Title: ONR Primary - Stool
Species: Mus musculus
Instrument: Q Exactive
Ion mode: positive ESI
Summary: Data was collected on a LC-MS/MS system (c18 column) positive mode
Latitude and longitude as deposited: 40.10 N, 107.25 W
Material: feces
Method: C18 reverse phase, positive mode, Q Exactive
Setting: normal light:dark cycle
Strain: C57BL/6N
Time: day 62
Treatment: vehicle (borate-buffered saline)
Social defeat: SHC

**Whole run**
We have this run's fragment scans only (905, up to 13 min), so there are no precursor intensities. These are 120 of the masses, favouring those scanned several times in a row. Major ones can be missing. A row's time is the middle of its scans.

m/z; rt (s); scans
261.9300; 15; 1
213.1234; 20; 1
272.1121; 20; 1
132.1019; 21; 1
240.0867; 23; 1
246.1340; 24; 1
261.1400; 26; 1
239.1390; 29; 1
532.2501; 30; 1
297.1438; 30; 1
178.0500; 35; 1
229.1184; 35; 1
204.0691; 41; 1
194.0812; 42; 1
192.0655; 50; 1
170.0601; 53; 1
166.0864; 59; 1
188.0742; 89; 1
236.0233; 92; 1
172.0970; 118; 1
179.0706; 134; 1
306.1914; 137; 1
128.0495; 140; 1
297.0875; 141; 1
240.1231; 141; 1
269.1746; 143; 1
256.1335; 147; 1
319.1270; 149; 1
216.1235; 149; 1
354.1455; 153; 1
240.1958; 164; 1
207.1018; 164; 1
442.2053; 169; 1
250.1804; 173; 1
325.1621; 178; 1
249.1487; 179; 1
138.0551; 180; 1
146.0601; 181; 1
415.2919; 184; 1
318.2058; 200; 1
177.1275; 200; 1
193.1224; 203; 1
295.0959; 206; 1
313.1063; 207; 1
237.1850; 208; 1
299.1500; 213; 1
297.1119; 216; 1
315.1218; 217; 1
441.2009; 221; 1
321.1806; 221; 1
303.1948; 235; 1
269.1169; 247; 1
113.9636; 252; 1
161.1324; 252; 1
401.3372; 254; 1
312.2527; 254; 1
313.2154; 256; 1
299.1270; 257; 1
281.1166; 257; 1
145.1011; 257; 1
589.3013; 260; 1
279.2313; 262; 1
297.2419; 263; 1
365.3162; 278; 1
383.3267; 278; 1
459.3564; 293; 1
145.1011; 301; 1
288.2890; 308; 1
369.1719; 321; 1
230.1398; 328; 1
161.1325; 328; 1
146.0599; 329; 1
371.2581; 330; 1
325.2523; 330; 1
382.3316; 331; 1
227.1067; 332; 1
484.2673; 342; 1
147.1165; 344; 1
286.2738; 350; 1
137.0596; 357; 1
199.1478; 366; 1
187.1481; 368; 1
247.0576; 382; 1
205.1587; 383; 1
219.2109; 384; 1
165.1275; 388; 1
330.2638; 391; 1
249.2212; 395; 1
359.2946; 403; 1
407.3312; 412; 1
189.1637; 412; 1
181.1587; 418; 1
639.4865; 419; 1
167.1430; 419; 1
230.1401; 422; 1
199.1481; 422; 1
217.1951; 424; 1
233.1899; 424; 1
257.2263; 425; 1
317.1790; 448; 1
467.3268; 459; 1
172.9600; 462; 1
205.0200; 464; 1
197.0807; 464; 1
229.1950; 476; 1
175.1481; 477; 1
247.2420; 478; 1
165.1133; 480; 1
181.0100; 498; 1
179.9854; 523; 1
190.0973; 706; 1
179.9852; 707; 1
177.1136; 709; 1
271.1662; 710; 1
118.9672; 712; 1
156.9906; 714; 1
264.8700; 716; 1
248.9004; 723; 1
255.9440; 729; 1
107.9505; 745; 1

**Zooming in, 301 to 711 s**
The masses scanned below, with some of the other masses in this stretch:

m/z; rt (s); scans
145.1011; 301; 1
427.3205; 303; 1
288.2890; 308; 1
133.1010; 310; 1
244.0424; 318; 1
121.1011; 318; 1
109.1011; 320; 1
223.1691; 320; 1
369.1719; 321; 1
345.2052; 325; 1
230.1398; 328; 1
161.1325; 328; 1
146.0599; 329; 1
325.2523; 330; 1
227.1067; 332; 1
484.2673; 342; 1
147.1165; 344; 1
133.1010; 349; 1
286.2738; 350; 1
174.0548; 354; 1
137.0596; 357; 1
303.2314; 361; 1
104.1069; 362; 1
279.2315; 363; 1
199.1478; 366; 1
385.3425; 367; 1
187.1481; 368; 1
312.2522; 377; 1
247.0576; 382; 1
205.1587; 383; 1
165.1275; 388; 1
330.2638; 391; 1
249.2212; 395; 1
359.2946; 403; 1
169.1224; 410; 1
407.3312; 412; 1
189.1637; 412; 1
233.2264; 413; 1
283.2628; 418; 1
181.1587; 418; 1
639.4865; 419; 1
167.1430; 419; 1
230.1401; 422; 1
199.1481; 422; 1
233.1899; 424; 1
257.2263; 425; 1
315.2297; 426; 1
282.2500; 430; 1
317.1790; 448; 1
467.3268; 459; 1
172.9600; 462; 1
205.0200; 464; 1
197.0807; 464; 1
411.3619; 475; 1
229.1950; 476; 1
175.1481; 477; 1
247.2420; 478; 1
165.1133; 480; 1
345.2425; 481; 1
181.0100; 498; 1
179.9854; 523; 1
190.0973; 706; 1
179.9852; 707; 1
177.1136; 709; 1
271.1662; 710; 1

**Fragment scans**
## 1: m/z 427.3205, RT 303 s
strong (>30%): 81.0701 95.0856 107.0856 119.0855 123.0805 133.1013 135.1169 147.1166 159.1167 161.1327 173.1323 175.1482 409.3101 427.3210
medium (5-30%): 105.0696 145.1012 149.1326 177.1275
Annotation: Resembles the [M+H]+ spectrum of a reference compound (CC1(C(=O)O)CCC2(C)CCC3(C)C(=C2C1)CC(=O)C1C2(C)CCC(=O)C(C)(C)C2CCC13C, m/z 469.3312); the precursor differs by -C2H2O. So [M+H]+ of C28H42O3. The scaffold is a hypothesis.
Peak assignments: 81.0701 C6H9+; 95.0856 C7H11+; 105.0696 C8H9+; 107.0856 C8H11+; 119.0855 C9H11+; 123.0805 C8H11O+; 133.1013 C10H13+; 135.1169 C10H15+; 145.1012 C11H13+; 147.1166 C11H15+; 149.1326 C11H17+; 159.1167 C12H15+; 161.1327 C12H17+; 173.1323 C13H17+; 175.1482 C13H19+; 177.1275 C12H17O+; 409.3101 C28H41O2+ loss of H2O; 427.3210 C28H43O3+ (precursor)

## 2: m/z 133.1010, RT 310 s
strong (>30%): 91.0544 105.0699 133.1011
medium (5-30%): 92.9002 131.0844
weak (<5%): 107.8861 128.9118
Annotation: The ion is C10H13+. (p = 1.00).
Peak assignments: 91.0544 C7H7+ loss of C3H6; 105.0699 C8H9+ loss of C2H4; 133.1011 C10H13+ (precursor)

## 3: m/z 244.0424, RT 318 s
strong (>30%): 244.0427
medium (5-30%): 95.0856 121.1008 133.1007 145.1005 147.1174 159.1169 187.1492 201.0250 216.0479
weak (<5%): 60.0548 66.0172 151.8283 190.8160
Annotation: Precursor loses CO to 216.0479.

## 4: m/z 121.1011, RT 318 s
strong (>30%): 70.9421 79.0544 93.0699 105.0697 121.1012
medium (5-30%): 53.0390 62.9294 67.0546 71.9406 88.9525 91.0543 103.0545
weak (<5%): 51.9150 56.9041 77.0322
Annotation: The ion is C9H13+. (p = 1.00).
Peak assignments: 53.0390 C4H5+ loss of C5H8; 67.0546 C5H7+ loss of C4H6; 79.0544 C6H7+ loss of C3H6; 91.0543 C7H7+ loss of C2H6; 93.0699 C7H9+ loss of C2H4; 105.0697 C8H9+ loss of CH4; 121.1012 C9H13+ (precursor)

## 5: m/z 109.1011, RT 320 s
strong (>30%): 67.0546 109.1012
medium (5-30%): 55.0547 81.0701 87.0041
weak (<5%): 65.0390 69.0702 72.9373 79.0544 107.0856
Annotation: The ion is C8H13+. (p = 1.00).
Peak assignments: 55.0547 C4H7+ loss of C4H6; 67.0546 C5H7+ loss of C3H6; 81.0701 C6H9+ loss of C2H4; 109.1012 C8H13+ (precursor)

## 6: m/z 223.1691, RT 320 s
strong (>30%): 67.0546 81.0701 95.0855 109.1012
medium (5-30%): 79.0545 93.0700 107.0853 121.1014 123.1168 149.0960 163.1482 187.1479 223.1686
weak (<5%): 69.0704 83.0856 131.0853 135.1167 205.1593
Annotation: The ion is C14H23O2+. (p = 1.00).
Peak assignments: 67.0546 C5H7+; 79.0545 C6H7+; 81.0701 C6H9+; 93.0700 C7H9+; 95.0855 C7H11+; 107.0853 C8H11+; 109.1012 C8H13+; 121.1014 C9H13+; 123.1168 C9H15+; 135.1167 C10H15+ loss of C4H8O2; 149.0960 C10H13O+ loss of C4H10O; 163.1482 C12H19+ loss of C2H4O2; 187.1479 C14H19+ loss of 2 H2O; 223.1686 C14H23O2+ (precursor)

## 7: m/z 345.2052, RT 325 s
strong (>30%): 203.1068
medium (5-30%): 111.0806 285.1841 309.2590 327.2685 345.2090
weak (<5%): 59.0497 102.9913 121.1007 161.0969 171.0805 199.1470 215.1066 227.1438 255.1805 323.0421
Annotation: The ion is C21H29O4+. (p = 1.00).
Peak assignments: 59.0497 C3H7O+; 111.0806 C7H11O+; 171.0805 C12H11O+; 203.1068 C13H15O2+; 285.1841 C19H25O2+ loss of C2H4O2; 345.2090 C21H29O4+ (precursor)
Candidates for C21H28O4 [M+H]+, with the chance of each: Methyl 15-hydroxy-7-oxodehydroabietate, COC(=O)C1(C)CCCC2(C)c3ccc(C(C)(C)O)cc3C(=O)CC12 0.33; COC(=O)C1(C)CCCC2(C)c3cc(OC)c(C(C)=O)cc3CCC12 0.14; other 0.53

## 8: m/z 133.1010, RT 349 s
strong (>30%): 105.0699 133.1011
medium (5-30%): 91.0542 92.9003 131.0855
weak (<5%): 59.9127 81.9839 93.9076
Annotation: The ion is C10H13+. (p = 1.00).
Peak assignments: 91.0542 C7H7+ loss of C3H6; 105.0699 C8H9+ loss of C2H4; 133.1011 C10H13+ (precursor)

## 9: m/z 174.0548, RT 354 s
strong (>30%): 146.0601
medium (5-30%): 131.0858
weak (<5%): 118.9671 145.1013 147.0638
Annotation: Ion C10H8NO2+, likely [M+H]+ of C10H7NO2; structure open. (p = 0.96).
Peak assignments: 146.0601 C9H8NO+ loss of CO
Candidates for C10H7NO2 [M+H]+, with the chance of each: 2-quinolinecarboxylic acid, O=C(O)c1ccc2ccccc2n1 0.41; other 0.59

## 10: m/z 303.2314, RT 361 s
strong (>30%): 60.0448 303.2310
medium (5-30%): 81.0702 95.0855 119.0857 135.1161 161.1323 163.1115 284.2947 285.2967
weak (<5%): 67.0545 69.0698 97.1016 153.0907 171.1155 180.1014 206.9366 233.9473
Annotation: Ion formula probably C20H31O2+.

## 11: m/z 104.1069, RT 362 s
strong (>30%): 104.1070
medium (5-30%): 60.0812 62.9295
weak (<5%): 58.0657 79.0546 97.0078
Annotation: The ion is C5H14NO+. Possibly formed in the source. (p = 1.00).
Peak assignments: 58.0657 C3H8N+ loss of C2H6O; 60.0812 C3H10N+ loss of C2H4O; 104.1070 C5H14NO+ (precursor)

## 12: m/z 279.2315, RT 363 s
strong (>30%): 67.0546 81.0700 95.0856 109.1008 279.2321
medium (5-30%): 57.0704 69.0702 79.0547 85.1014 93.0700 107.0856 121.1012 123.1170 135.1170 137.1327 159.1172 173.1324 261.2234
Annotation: The ion is C18H31O2+. (p = 1.00). Class: Fatty Acyls.
Peak assignments: 57.0704 C4H9+; 67.0546 C5H7+; 69.0702 C5H9+; 79.0547 C6H7+; 81.0700 C6H9+; 85.1014 C6H13+; 93.0700 C7H9+; 95.0856 C7H11+; 107.0856 C8H11+; 109.1008 C8H13+; 121.1012 C9H13+; 123.1170 C9H15+; 135.1170 C10H15+; 137.1327 C10H17+; 279.2321 C18H31O2+ (precursor)

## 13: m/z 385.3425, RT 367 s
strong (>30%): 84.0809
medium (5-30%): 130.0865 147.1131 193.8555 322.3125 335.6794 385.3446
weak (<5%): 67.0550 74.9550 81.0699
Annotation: Ion C22H45N2O3+, likely [M+H]+ of C22H44N2O3; structure open. (p = 0.97). Class: Carboxylic acids and derivatives.
Peak assignments: 84.0809 C5H10N+; 130.0865 C6H12NO2+; 147.1131 C6H15N2O2+; 385.3446 C22H45N2O3+ (precursor)
Candidates for C22H44N2O3 [M+H]+, with the chance of each: 2-amino-6-(hexadecanoylamino)hexanoic acid, CCCCCCCCCCCCCCCC(=O)NCCCCC(N)C(=O)O 0.18; Lys-C16:0, CCCCCCCCCCCCCCCC(=O)NC(CCCCN)C(=O)O 0.12; other 0.70

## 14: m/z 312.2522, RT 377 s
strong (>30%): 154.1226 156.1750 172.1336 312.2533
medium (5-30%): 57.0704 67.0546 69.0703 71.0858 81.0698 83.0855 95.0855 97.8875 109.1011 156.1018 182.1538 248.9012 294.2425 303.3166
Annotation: Ion formula probably C18H34NO3+. (p = 0.78).
Peak assignments: 57.0704 C4H9+; 67.0546 C5H7+; 69.0703 C5H9+; 71.0858 C5H11+; 81.0698 C6H9+; 83.0855 C6H11+; 95.0855 C7H11+; 109.1011 C8H13+; 154.1226 C9H16NO+; 156.1018 C8H14NO2+; 156.1750 C10H22N+; 172.1336 C9H18NO2+; 182.1538 C11H20NO+; 294.2425 C18H32NO2+ loss of H2O; 312.2533 C18H34NO3+ (precursor)

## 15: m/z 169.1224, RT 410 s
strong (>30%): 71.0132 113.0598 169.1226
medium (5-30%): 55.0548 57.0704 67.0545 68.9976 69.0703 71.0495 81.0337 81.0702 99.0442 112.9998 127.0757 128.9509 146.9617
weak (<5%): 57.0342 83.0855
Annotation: Ion C10H17O2+, likely [M+H]+ of C10H16O2; structure open. (p = 0.95).
Peak assignments: 55.0548 C4H7+; 57.0342 C3H5O+; 57.0704 C4H9+; 67.0545 C5H7+; 68.9976 C3HO2+; 69.0703 C5H9+; 71.0132 C3H3O2+ loss of C7H14; 71.0495 C4H7O+ loss of C6H10O; 81.0337 C5H5O+ loss of C5H12O; 81.0702 C6H9+ loss of C4H8O2; 83.0855 C6H11+ loss of C4H6O2; 99.0442 C5H7O2+ loss of C5H10; 113.0598 C6H9O2+ loss of C4H8; 127.0757 C7H11O2+ loss of C3H6; 169.1226 C10H17O2+ (precursor)

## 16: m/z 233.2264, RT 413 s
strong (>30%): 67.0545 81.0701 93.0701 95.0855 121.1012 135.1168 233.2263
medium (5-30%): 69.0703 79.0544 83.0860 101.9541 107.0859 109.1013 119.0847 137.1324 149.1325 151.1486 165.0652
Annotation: The ion is C17H29+. (p = 1.00).
Peak assignments: 67.0545 C5H7+; 69.0703 C5H9+; 79.0544 C6H7+; 81.0701 C6H9+; 83.0860 C6H11+; 93.0701 C7H9+; 95.0855 C7H11+; 107.0859 C8H11+; 109.1013 C8H13+; 119.0847 C9H11+; 121.1012 C9H13+; 135.1168 C10H15+ loss of C7H14; 137.1324 C10H17+ loss of C7H12; 149.1325 C11H17+ loss of C6H12; 151.1486 C11H19+ loss of C6H10; 233.2263 C17H29+ (precursor)

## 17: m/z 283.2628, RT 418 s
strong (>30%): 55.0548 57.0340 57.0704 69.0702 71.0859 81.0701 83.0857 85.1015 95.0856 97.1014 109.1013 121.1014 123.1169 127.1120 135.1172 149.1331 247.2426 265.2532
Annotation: Ion C18H35O2+, likely [M+H]+ of C18H34O2; structure open. (p = 0.80).
Peak assignments: 55.0548 C4H7+; 57.0340 C3H5O+; 57.0704 C4H9+; 69.0702 C5H9+; 71.0859 C5H11+; 81.0701 C6H9+; 83.0857 C6H11+; 85.1015 C6H13+; 95.0856 C7H11+; 97.1014 C7H13+; 109.1013 C8H13+; 121.1014 C9H13+; 123.1169 C9H15+; 127.1120 C8H15O+; 135.1172 C10H15+; 149.1331 C11H17+; 247.2426 C18H31+ loss of 2 H2O; 265.2532 C18H33O+ loss of H2O

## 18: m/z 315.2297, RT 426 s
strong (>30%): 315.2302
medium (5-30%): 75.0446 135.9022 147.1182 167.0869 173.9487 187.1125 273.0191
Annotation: Ion formula probably C19H32NaO2+. Another ion of the same compound would help confirm this.

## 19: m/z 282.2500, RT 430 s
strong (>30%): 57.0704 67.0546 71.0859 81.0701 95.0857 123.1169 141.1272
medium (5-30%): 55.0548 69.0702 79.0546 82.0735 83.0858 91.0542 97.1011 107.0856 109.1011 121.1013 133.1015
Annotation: Ion formula probably C18H33O2+. What was isolated is the M+1 isotope of that ion. (p = 0.55)

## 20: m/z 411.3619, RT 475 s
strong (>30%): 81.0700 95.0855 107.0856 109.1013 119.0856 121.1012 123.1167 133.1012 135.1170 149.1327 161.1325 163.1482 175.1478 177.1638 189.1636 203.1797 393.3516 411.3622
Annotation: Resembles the [M+H-H2O]+ spectrum of Beta-Boswellic acid (CC1CCC2(C)CCC3(C)C(=CCC4C5(C)CCC(O)C(C)(C(=O)O)C5CCC43C)C2C1C, m/z 439.3571); the precursor differs by -CO. That gives C29H47O+. The formula is firmer than the structure.
Peak assignments: 81.0700 C6H9+; 95.0855 C7H11+; 107.0856 C8H11+; 109.1013 C8H13+; 119.0856 C9H11+; 121.1012 C9H13+; 123.1167 C9H15+; 133.1012 C10H13+; 135.1170 C10H15+; 149.1327 C11H17+; 161.1325 C12H17+; 163.1482 C12H19+; 175.1478 C13H19+; 177.1638 C13H21+; 189.1636 C14H21+; 203.1797 C15H23+; 411.3622 C29H47O+ (precursor)

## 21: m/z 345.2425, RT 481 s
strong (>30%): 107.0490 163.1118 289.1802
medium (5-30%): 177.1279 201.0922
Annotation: The ion is C22H33O3+. (p = 0.99).
Peak assignments: 107.0490 C7H7O+; 163.1118 C11H15O+; 177.1279 C12H17O+; 289.1802 C18H25O3+ loss of C4H8

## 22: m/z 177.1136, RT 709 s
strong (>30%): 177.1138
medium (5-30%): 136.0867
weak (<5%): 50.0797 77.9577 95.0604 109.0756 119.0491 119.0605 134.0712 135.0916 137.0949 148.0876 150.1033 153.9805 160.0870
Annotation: The ion is C9H13N4+. (p = 0.93).
Peak assignments: 95.0604 C5H7N2+ loss of C4H6N2; 109.0756 C6H9N2+ loss of C3H4N2; 119.0605 C7H7N2+ loss of C2H6N2; 134.0712 C7H8N3+ loss of C2H5N; 135.0916 C8H11N2+ loss of CH2N2; 136.0867 C7H10N3+ loss of C2H3N; 137.0949 C7H11N3+•; 148.0876 C8H10N3+ loss of CH3N; 150.1033 C8H12N3+ loss of HCN; 160.0870 C9H10N3+ loss of NH3; 177.1138 C9H13N4+ (precursor)

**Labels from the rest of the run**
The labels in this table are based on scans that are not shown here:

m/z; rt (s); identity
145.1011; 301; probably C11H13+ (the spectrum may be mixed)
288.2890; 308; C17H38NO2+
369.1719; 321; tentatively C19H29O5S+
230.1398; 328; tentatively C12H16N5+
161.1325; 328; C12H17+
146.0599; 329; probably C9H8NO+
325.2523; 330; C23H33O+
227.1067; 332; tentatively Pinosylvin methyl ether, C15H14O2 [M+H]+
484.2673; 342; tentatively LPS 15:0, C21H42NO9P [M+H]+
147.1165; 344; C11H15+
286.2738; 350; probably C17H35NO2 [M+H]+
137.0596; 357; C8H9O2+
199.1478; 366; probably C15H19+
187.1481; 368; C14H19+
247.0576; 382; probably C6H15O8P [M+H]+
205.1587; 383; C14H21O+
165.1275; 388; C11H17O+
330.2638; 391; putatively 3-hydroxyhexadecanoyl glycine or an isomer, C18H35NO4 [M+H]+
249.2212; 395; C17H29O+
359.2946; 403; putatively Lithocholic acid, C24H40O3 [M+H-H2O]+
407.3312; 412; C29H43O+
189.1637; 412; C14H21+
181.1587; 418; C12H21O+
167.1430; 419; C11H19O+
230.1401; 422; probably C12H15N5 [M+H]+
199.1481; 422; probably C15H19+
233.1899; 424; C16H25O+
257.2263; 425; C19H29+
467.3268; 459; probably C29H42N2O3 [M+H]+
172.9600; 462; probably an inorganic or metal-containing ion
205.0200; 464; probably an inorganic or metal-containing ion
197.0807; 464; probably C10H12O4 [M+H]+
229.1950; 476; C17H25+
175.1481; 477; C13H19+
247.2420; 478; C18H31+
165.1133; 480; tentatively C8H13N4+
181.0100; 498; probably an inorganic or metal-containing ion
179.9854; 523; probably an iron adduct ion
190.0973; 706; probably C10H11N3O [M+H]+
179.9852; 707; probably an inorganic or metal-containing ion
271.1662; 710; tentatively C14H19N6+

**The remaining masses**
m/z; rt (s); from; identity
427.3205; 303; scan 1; probably C28H42O3 [M+H]+
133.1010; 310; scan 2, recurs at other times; C10H13+ (perhaps background, or a peak's tail)
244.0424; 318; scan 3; unassigned
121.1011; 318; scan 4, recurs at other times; C9H13+ (perhaps background, or a peak's tail)
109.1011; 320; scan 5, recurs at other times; C8H13+ (perhaps background, or a peak's tail)
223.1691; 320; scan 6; C14H23O2+
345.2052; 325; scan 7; C21H29O4+
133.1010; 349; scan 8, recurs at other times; C10H13+ (perhaps background, or a peak's tail)
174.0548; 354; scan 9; probably C10H7NO2 [M+H]+
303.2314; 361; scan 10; tentatively C20H31O2+
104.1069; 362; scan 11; C5H14NO+
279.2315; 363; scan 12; C18H31O2+
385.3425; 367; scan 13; probably C22H44N2O3 [M+H]+
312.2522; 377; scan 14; tentatively C18H34NO3+
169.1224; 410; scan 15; probably C10H16O2 [M+H]+
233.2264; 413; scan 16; C17H29+
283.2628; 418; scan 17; probably C18H34O2 [M+H]+
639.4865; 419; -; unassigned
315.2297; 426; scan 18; tentatively C19H32NaO2+
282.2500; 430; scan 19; perhaps an isotope peak of C18H33O2+
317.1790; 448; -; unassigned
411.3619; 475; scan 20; C29H47O+
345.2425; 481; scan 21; C22H33O3+
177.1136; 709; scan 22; C9H13N4+